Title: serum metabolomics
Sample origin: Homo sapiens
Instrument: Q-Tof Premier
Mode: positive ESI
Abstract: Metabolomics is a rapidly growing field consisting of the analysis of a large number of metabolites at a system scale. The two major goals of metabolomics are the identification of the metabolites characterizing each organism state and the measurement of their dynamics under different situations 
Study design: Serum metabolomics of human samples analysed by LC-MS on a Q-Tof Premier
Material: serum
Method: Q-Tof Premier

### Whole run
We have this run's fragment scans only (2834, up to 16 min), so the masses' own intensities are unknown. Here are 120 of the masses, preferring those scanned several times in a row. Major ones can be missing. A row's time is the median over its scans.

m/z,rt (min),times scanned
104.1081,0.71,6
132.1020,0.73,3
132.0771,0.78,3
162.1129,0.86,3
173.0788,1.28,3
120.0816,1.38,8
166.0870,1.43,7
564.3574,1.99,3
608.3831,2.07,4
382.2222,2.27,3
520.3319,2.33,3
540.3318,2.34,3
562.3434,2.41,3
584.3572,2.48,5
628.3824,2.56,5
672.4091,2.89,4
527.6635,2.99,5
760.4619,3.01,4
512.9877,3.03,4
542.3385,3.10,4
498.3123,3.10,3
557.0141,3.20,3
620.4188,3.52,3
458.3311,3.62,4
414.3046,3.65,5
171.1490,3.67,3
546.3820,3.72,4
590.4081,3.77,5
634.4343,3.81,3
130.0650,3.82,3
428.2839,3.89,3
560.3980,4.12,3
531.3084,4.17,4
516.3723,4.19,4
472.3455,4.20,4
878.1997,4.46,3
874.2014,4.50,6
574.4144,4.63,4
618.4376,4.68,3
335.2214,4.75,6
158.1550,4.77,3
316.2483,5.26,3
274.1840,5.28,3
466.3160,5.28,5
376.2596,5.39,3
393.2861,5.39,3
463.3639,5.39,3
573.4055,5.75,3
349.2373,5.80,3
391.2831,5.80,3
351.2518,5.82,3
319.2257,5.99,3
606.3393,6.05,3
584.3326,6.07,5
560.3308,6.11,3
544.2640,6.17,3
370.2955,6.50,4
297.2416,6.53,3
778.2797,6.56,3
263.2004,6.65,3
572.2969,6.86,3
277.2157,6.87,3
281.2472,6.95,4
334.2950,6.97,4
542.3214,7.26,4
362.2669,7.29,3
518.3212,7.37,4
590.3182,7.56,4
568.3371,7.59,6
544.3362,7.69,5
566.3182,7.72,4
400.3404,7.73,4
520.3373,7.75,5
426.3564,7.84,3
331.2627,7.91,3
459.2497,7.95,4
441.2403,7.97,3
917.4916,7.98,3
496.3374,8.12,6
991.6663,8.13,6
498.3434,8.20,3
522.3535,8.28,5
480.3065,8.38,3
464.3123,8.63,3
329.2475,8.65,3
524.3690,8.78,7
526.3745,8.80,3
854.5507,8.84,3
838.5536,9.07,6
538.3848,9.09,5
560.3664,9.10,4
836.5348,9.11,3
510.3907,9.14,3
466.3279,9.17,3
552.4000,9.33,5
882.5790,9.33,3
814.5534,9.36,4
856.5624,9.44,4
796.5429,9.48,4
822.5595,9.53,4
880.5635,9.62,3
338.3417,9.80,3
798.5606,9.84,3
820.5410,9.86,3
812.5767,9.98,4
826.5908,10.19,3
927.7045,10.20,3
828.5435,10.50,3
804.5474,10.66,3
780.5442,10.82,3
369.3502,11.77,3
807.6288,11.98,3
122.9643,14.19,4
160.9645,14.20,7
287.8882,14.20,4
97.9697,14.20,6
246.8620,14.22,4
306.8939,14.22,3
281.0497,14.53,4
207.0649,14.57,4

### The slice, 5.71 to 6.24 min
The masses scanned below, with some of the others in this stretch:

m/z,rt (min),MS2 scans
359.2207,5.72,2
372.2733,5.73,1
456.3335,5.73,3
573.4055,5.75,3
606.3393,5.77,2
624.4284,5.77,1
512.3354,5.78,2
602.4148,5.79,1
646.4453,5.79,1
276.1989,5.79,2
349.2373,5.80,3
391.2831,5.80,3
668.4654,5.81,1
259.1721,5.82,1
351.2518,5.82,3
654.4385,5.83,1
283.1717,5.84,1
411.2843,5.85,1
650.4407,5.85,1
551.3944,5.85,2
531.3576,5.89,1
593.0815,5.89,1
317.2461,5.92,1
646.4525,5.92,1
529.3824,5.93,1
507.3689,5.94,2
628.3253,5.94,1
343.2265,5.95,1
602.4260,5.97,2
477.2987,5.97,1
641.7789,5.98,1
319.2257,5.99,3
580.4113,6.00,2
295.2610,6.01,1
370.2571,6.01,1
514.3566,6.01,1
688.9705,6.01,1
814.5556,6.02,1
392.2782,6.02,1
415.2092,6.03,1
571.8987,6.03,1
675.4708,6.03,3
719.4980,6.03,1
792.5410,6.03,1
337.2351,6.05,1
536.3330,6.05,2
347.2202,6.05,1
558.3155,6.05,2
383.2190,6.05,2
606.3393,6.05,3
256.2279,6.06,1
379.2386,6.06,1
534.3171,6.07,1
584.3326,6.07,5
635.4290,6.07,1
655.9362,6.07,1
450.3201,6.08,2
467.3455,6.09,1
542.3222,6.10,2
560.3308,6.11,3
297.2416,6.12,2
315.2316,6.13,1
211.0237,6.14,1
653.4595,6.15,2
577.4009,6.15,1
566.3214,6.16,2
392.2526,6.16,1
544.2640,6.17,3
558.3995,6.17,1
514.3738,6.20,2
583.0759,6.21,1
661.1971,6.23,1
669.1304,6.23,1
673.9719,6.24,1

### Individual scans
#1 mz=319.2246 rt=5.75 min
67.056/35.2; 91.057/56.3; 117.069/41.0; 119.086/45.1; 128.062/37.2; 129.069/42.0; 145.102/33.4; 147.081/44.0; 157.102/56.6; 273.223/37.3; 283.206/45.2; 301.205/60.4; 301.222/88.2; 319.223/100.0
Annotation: Neutral losses: 2 H2O to 283.206, CH2O2 to 273.223. By mass alone: 157.102 C12H13+, 119.086 C9H11+.

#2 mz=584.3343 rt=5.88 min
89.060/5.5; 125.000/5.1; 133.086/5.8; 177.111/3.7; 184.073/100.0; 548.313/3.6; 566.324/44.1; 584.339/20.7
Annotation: A weak lead: LPC 22:6;O, C30H50NO8P, [M+H]+. (p = 0.76).
Peak assignments: 125.000: C2H6O4P+; 184.073: C5H15NO4P+; 566.324: C30H49NO7P+ loss of H2O; 584.339: C30H51NO8P+ precursor

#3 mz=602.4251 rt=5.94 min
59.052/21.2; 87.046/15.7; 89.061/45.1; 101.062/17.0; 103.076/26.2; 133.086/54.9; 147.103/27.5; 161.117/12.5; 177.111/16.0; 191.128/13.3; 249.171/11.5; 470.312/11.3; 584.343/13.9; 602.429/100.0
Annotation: By mass alone: 89.061 C4H9O2+, 87.046 C4H7O2+. Commonly read as 89.061 (polyethylene glycol unit), though other structures fit.

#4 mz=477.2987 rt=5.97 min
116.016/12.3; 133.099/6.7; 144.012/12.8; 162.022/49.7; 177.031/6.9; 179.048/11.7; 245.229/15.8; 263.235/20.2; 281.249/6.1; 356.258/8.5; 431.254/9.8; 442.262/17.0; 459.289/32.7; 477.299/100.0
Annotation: Ion C23H45N2O6S+, likely [M+H]+ of C23H44N2O6S; structure open. (p = 0.86). Class: Carboxylic acids and derivatives.
Peak assignments: 116.016: C4H6NOS+; 133.099: C5H13N2O2+; 144.012: C5H6NO2S+; 162.022: C5H8NO3S+; 177.031: C8H5N2O3+; 263.235: C13H31N2O3+; 281.249: C18H33O2+ loss of C5H12N2O4S; 442.262: C23H40NO5S+ loss of H2O + NH3; 459.289: C23H43N2O5S+ loss of H2O; 477.299: C23H45N2O6S+ precursor
Possible structures for C23H44N2O6S [M+H]+ (probability): CCCCCCCCC(O)C(CCCCCCCC(=O)O)SCC(N)C(=O)NCC(=O)O (in silico), p=0.14; not listed, p=0.86

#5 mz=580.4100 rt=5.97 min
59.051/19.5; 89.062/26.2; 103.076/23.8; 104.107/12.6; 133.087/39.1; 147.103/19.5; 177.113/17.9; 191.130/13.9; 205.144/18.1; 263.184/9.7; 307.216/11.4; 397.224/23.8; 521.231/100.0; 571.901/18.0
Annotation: By mass alone: 104.107 C5H14NO+.

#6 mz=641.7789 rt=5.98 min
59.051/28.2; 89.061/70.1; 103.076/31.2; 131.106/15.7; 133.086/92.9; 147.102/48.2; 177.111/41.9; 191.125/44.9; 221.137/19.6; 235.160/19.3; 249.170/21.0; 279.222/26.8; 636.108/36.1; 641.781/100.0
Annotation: By mass alone: 89.061 C4H9O2+. Commonly read as 89.061 (polyethylene glycol unit), though other structures fit.

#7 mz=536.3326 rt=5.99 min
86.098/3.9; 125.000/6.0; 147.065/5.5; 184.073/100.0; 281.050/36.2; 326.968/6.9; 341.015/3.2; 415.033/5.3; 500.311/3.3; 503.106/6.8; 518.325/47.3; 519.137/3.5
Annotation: Ion C26H51NO8P+, likely [M+H]+ of C26H50NO8P; structure open. (p = 0.92). Class: Glycerophospholipids.
Peak assignments: 125.000: C2H6O4P+; 147.065: C6H11O4+; 184.073: C5H15NO4P+; 518.325: C26H49NO7P+ loss of H2O

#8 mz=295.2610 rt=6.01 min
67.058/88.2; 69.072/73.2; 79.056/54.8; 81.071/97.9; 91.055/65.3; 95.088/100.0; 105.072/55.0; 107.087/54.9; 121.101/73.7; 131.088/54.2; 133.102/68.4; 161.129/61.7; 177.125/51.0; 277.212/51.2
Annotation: Composition C19H35O2+; not identified further. Much of the strong signal is not assigned to this ion.

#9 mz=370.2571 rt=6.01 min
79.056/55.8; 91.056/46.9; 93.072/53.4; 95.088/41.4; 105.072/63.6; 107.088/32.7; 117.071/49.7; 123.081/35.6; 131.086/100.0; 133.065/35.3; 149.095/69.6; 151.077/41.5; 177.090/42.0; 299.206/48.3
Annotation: Composition C20H36NO5+; not identified further. (p = 0.99).
Peak assignments: 91.056: C7H7+; 105.072: C8H9+; 117.071: C9H9+; 123.081: C8H11O+; 131.086: C10H11+; 133.065: C9H9O+; 151.077: C9H11O2+; 177.090: C11H13O2+

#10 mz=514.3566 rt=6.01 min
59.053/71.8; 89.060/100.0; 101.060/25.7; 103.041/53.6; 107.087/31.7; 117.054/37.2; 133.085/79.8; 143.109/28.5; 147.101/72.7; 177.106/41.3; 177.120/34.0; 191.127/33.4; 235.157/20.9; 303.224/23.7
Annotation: Tentative composition C24H52NO10+. (p = 0.53).
Peak assignments: 89.060: C4H9O2+; 101.060: C5H9O2+; 107.087: C8H11+; 117.054: C5H9O3+; 133.085: C6H13O3+; 147.101: C7H15O3+; 191.127: C9H19O4+; 235.157: C11H23O5+

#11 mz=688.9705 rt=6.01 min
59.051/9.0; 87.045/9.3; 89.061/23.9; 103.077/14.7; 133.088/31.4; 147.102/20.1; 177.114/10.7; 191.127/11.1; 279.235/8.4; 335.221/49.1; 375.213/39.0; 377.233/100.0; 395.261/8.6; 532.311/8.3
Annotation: By mass alone: 103.077 C5H11O2+, 89.061 C4H9O2+, 87.045 C4H7O2+, 59.051 C3H7O+. Commonly read as 89.061 (polyethylene glycol unit), though other structures fit.

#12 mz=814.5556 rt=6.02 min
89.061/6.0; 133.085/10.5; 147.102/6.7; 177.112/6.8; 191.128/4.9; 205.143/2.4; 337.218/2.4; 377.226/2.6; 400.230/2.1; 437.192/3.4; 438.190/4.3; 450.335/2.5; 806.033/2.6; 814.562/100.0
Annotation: By mass alone: 89.061 C4H9O2+. Commonly read as 89.061 (polyethylene glycol unit), though other structures fit.

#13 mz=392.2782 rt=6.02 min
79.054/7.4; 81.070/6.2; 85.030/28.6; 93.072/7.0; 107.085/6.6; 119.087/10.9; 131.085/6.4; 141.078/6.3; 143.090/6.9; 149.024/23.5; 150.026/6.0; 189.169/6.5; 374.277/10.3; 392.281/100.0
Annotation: Ion C23H38NO4+, likely [M+H]+ of C23H37NO4; structure open. (p = 0.76).
Peak assignments: 79.054: C6H7+; 81.070: C6H9+; 85.030: C4H5O2+; 107.085: C8H11+; 119.087: C9H11+; 131.085: C10H11+; 149.024: C8H5O3+; 392.281: C23H38NO4+ precursor

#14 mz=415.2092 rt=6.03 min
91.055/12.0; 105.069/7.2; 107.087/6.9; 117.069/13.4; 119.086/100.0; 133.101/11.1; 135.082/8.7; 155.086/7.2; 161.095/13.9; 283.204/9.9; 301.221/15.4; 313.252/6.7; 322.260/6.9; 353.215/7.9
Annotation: Tentative composition C22H32NaO6+. Another ion of the same compound would help confirm this. (p = 0.87).
Peak assignments: 91.055: C7H7+; 107.087: C8H11+; 119.086: C9H11+; 135.082: C9H11O+; 155.086: C12H11+; 161.095: C9H14NaO+; 283.204: C18H28NaO+ loss of C4H4O5

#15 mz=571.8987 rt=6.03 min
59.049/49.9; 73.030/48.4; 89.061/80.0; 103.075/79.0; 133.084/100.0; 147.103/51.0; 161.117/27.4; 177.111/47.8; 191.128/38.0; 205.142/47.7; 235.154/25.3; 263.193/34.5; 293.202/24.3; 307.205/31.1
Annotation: By mass alone: 89.061 C4H9O2+, 73.030 C3H5O2+, 59.049 C3H7O+. Commonly read as 89.061 (polyethylene glycol unit), though other structures fit.

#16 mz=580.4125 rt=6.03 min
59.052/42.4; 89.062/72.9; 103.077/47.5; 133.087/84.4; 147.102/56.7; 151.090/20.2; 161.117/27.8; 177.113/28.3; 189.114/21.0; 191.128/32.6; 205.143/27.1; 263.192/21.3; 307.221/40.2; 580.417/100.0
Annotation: No confident match or formula.

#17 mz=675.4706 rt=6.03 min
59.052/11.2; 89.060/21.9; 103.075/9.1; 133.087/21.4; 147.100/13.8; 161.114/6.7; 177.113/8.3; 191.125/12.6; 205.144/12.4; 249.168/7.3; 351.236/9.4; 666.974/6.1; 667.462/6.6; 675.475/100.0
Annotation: By mass alone: 89.060 C4H9O2+. Commonly read as 89.060 (polyethylene glycol unit), though other structures fit.

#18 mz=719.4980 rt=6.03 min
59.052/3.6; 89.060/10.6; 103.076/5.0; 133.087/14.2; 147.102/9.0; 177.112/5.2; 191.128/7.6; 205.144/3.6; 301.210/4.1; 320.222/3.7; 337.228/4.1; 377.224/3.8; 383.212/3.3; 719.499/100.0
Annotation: By mass alone: 89.060 C4H9O2+. Commonly read as 89.060 (polyethylene glycol unit), though other structures fit.

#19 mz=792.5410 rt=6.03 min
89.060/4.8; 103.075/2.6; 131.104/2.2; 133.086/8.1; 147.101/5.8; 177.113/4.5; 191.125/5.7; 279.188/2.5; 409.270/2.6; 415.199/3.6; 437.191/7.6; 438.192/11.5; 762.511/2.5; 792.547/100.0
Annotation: By mass alone: 89.060 C4H9O2+. Commonly read as 89.060 (polyethylene glycol unit), though other structures fit.

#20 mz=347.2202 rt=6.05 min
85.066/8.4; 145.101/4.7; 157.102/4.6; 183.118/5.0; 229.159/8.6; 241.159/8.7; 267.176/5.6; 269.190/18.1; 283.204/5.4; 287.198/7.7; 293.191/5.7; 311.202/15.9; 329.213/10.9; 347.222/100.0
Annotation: Composition C21H31O4+; not identified further. (p = 1.00).
Peak assignments: 85.066: C5H9O+; 145.101: C11H13+; 157.102: C12H13+ loss of C9H18O4; 183.118: C14H15+ loss of C7H16O4; 229.159: C16H21O+ loss of C5H10O3; 241.159: C17H21O+ loss of C4H10O3; 267.176: C19H23O+; 269.190: C19H25O+ loss of C2H6O3; 293.191: C21H25O+ loss of 3 H2O; 311.202: C21H27O2+ loss of 2 H2O; 329.213: C21H29O3+ loss of H2O; 347.222: C21H31O4+ precursor
Possible structures for C21H30O4 [M+H]+ (probability): 21-Deoxycortisol, CC(=O)C1(O)CCC2C3CCC4=CC(=O)CCC4(C)C3C(O)CC21C, p=0.11; not listed, p=0.89

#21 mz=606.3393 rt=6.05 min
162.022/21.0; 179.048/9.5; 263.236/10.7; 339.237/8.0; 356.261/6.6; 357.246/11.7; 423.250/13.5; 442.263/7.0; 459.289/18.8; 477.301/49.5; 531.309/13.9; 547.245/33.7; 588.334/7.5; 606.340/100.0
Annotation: Neutral losses: H2O to 588.334, C2H5NO2 to 531.309, C5H7NO3 to 477.301.

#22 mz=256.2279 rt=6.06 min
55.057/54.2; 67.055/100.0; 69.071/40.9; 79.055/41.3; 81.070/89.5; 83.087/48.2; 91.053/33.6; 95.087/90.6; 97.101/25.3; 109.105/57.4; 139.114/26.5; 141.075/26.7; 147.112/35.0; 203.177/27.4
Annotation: Tentative composition C15H30NO2+. The call may need more than this one scan. (p = 0.58).
Peak assignments: 67.055: C5H7+ loss of C10H23NO2; 69.071: C5H9+ loss of C10H21NO2; 79.055: C6H7+; 81.070: C6H9+ loss of C9H21NO2; 91.053: C7H7+; 95.087: C7H11+ loss of C8H19NO2; 97.101: C7H13+ loss of C8H17NO2

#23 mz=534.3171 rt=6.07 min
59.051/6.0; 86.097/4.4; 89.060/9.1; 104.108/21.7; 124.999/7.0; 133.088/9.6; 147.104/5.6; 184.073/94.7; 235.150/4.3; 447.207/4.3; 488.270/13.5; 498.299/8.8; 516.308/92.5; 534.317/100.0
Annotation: Tentative composition C26H49NO8P+. (p = 0.81).
Peak assignments: 59.051: C3H7O+; 86.097: C5H12N+; 89.060: C4H9O2+; 104.108: C5H14NO+; 124.999: C2H6O4P+; 184.073: C5H15NO4P+; 235.150: C18H19+; 498.299: C26H45NO6P+ loss of 2 H2O; 516.308: C26H47NO7P+ loss of H2O; 534.317: C26H49NO8P+ precursor

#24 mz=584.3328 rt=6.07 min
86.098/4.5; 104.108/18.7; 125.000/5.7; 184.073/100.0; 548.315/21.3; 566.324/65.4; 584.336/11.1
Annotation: A weak lead: LPC 22:6;O, C30H50NO8P, [M+H]+. (p = 0.79).
Peak assignments: 86.098: C5H12N+; 104.108: C5H14NO+; 125.000: C2H6O4P+; 184.073: C5H15NO4P+; 548.315: C30H47NO6P+ loss of 2 H2O; 566.324: C30H49NO7P+ loss of H2O; 584.336: C30H51NO8P+ precursor

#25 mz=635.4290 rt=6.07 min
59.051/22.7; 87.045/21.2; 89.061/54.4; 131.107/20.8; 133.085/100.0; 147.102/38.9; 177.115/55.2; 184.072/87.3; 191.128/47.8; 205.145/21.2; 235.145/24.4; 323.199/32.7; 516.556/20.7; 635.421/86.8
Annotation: By mass alone: 89.061 C4H9O2+, 87.045 C4H7O2+, 59.051 C3H7O+. Commonly read as 89.061 (polyethylene glycol unit), though other structures fit.

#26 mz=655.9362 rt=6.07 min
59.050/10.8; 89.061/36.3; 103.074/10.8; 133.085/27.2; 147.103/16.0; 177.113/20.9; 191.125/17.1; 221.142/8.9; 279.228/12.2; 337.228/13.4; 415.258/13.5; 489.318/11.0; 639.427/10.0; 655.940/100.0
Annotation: By mass alone: 89.061 C4H9O2+, 59.050 C3H7O+. Commonly read as 89.061 (polyethylene glycol unit), though other structures fit.

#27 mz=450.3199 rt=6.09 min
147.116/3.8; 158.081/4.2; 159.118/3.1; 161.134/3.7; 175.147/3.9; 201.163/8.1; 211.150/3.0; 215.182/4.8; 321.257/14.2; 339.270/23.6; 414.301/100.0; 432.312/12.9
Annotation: Level 2: Glycoursodeoxycholic acid | C26H43NO5 | [M+H]+ | CC(CCC(=O)NCC(=O)O)C1CCC2C3C(O)CC4CC(O)CCC4(C)C3CCC12C Alternative with the same formula: glycodeoxycholic acid (CC(CCC(=O)NCC(=O)O)C1CCC2C3CCC4CC(O)CCC4(C)C3CC(O)C12C).
Peak assignments: 147.116: C11H15+; 158.081: C7H12NO3+; 159.118: C12H15+; 161.134: C12H17+; 201.163: C15H21+; 211.150: C16H19+; 215.182: C16H23+; 321.257: C24H33+; 339.270: C24H35O+; 414.301: C26H40NO3+ loss of 2 H2O; 432.312: C26H42NO4+ loss of H2O

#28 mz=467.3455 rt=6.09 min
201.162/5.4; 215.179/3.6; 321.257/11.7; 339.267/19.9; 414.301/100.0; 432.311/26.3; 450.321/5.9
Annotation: Elutes with scan 27, and the two masses fit one molecule, C26H43NO5, as [M+H]+ there and [M+NH4]+ here. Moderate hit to Glycoursodeoxycholic acid, C(CC(C)C1CCC2C3C(O)CC4CC(O)CCC4(C)C3CCC12C)C(=O)NCC(=O)O; C26H43NO5 as [M+NH4]+. The formula is firmer than the structure. (Steroids and steroid derivatives).
Peak assignments: 201.162: C10H21N2O2+; 215.179: C16H23+; 414.301: C26H40NO3+ loss of 2 H2O + NH3; 432.311: C26H42NO4+ loss of H2O + NH3; 450.321: C26H44NO5+ loss of NH3

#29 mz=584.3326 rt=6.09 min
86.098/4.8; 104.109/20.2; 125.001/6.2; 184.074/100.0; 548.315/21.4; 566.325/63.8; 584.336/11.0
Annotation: A weak lead: LPC 22:6;O, C30H50NO8P, [M+H]+. (p = 0.78).
Peak assignments: 104.109: C5H14NO+; 125.001: C2H6O4P+; 184.074: C5H15NO4P+; 548.315: C30H47NO6P+ loss of 2 H2O; 566.325: C30H49NO7P+ loss of H2O; 584.336: C30H51NO8P+ precursor

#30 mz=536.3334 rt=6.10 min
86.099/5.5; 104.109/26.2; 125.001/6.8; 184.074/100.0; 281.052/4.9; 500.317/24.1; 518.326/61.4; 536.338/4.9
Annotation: A weak lead: LPC 18:2;O, C26H50NO8P, [M+H]+. (p = 0.92).
Peak assignments: 104.109: C5H14NO+; 125.001: C2H6O4P+; 184.074: C5H15NO4P+; 500.317: C26H47NO6P+ loss of 2 H2O; 518.326: C26H49NO7P+ loss of H2O; 536.338: C26H51NO8P+ precursor

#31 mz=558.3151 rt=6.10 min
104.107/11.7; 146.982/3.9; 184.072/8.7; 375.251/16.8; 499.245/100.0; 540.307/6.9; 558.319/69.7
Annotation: Comes out with scan 30, and the two masses fit one molecule, C26H50NO8P, as [M+H]+ there and [M+Na]+ here. Without that clue: A weak lead: PC 20:4, C28H48NO8P, [M+H]+. A better scan would help confirm this. (p = 0.68).
Peak assignments: 104.107: C5H14NO+; 499.245: C25H40O8P+ loss of C3H9N; 540.307: C28H47NO7P+ loss of H2O; 558.319: C28H49NO8P+ precursor

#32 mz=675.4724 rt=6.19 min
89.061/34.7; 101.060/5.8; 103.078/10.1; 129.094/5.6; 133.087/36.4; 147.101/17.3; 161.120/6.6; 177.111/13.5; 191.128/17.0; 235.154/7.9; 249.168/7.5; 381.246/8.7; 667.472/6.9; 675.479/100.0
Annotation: By mass alone: 89.061 C4H9O2+. Commonly read as 89.061 (polyethylene glycol unit), though other structures fit.

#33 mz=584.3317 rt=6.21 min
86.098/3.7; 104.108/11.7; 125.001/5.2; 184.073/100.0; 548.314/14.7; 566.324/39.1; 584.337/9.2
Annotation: Ion C30H51NO8P+, likely [M+H]+ of C30H50NO8P; structure open. (p = 0.93). Class: Glycerophospholipids.
Peak assignments: 104.108: C5H14NO+; 125.001: C2H6O4P+; 184.073: C5H15NO4P+; 548.314: C30H47NO6P+ loss of 2 H2O; 566.324: C30H49NO7P+ loss of H2O; 584.337: C30H51NO8P+ precursor

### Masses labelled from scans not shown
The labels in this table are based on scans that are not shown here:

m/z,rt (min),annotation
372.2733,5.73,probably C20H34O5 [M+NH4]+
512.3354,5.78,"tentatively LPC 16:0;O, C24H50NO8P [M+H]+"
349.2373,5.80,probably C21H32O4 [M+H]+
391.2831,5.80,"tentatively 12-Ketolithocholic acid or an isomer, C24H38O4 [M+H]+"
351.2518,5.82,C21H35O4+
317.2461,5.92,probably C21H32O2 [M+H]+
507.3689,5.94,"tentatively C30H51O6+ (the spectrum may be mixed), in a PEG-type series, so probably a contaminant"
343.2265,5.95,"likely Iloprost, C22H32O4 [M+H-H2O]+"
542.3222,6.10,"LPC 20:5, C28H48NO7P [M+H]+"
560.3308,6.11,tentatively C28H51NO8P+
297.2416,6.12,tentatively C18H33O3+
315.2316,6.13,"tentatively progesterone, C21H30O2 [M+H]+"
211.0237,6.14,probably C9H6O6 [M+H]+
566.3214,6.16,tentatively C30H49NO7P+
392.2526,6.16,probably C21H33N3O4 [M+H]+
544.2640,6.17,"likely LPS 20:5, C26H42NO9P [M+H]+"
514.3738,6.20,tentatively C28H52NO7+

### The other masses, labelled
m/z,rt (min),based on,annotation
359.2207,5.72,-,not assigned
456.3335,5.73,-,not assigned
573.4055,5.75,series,"likely a PEG-type polymer or detergent, in a series with steps of C2H4O"
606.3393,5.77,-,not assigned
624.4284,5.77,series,"likely a PEG-type polymer or detergent, in a series with steps of C2H4O"
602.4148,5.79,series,"likely a PEG-type polymer or detergent, in a series with steps of C2H4O"
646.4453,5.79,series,"likely a PEG-type polymer or detergent, in a series with steps of C2H4O"
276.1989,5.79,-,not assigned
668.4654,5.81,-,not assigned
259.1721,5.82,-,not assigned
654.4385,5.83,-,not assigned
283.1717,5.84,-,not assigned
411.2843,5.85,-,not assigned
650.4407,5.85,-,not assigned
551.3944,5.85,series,"likely a PEG-type polymer or detergent, in a series with steps of C2H4O"
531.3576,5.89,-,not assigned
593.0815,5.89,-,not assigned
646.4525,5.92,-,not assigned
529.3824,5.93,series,"likely a PEG-type polymer or detergent, in a series with steps of C2H4O"
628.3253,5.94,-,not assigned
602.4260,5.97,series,"likely a PEG-type polymer or detergent, in a series with steps of C2H4O"
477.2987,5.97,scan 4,probably C23H44N2O6S [M+H]+
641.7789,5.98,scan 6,not assigned
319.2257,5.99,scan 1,not assigned
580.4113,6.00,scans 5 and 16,not assigned
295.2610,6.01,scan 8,probably C19H35O2+ (the spectrum may be mixed)
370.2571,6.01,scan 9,C20H36NO5+
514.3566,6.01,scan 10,tentatively C24H52NO10+
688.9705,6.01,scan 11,not assigned
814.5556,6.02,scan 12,not assigned
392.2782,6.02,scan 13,probably C23H37NO4 [M+H]+
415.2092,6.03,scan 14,tentatively C22H32NaO6+
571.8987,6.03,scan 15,not assigned
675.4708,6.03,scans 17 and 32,not assigned
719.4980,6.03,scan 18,not assigned
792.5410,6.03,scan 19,not assigned
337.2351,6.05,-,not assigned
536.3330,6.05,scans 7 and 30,"tentatively LPC 18:2;O, C26H50NO8P [M+H]+"
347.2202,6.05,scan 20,C21H31O4+
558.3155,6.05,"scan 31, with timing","tentatively PC 20:4, C28H48NO8P [M+H]+, though it may just be [M+Na]+ of the molecule that gives 536.3330 (tentatively LPC 18:2;O)"
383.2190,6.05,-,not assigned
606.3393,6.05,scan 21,not assigned
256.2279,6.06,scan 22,tentatively C15H30NO2+
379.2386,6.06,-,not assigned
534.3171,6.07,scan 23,tentatively C26H49NO8P+
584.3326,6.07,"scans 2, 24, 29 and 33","tentatively LPC 22:6;O, C30H50NO8P [M+H]+"
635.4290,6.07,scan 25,not assigned
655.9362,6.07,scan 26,not assigned
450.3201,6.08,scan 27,"putatively Glycoursodeoxycholic acid or an isomer, C26H43NO5 [M+H]+"
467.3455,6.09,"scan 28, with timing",probably [M+NH4]+ of the molecule that gives 450.3201 (putatively Glycoursodeoxycholic acid or an isomer)
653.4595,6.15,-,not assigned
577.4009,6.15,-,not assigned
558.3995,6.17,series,"likely a PEG-type polymer or detergent, in a series with steps of C2H4O"
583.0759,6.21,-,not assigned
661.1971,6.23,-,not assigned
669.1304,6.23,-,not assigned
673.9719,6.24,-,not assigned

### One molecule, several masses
- At 6.08 min, 2 masses probably come from one molecule, putatively Glycoursodeoxycholic acid or an isomer (C26H43NO5): 450.3201 [M+H]+ and 467.3455 [M+NH4]+.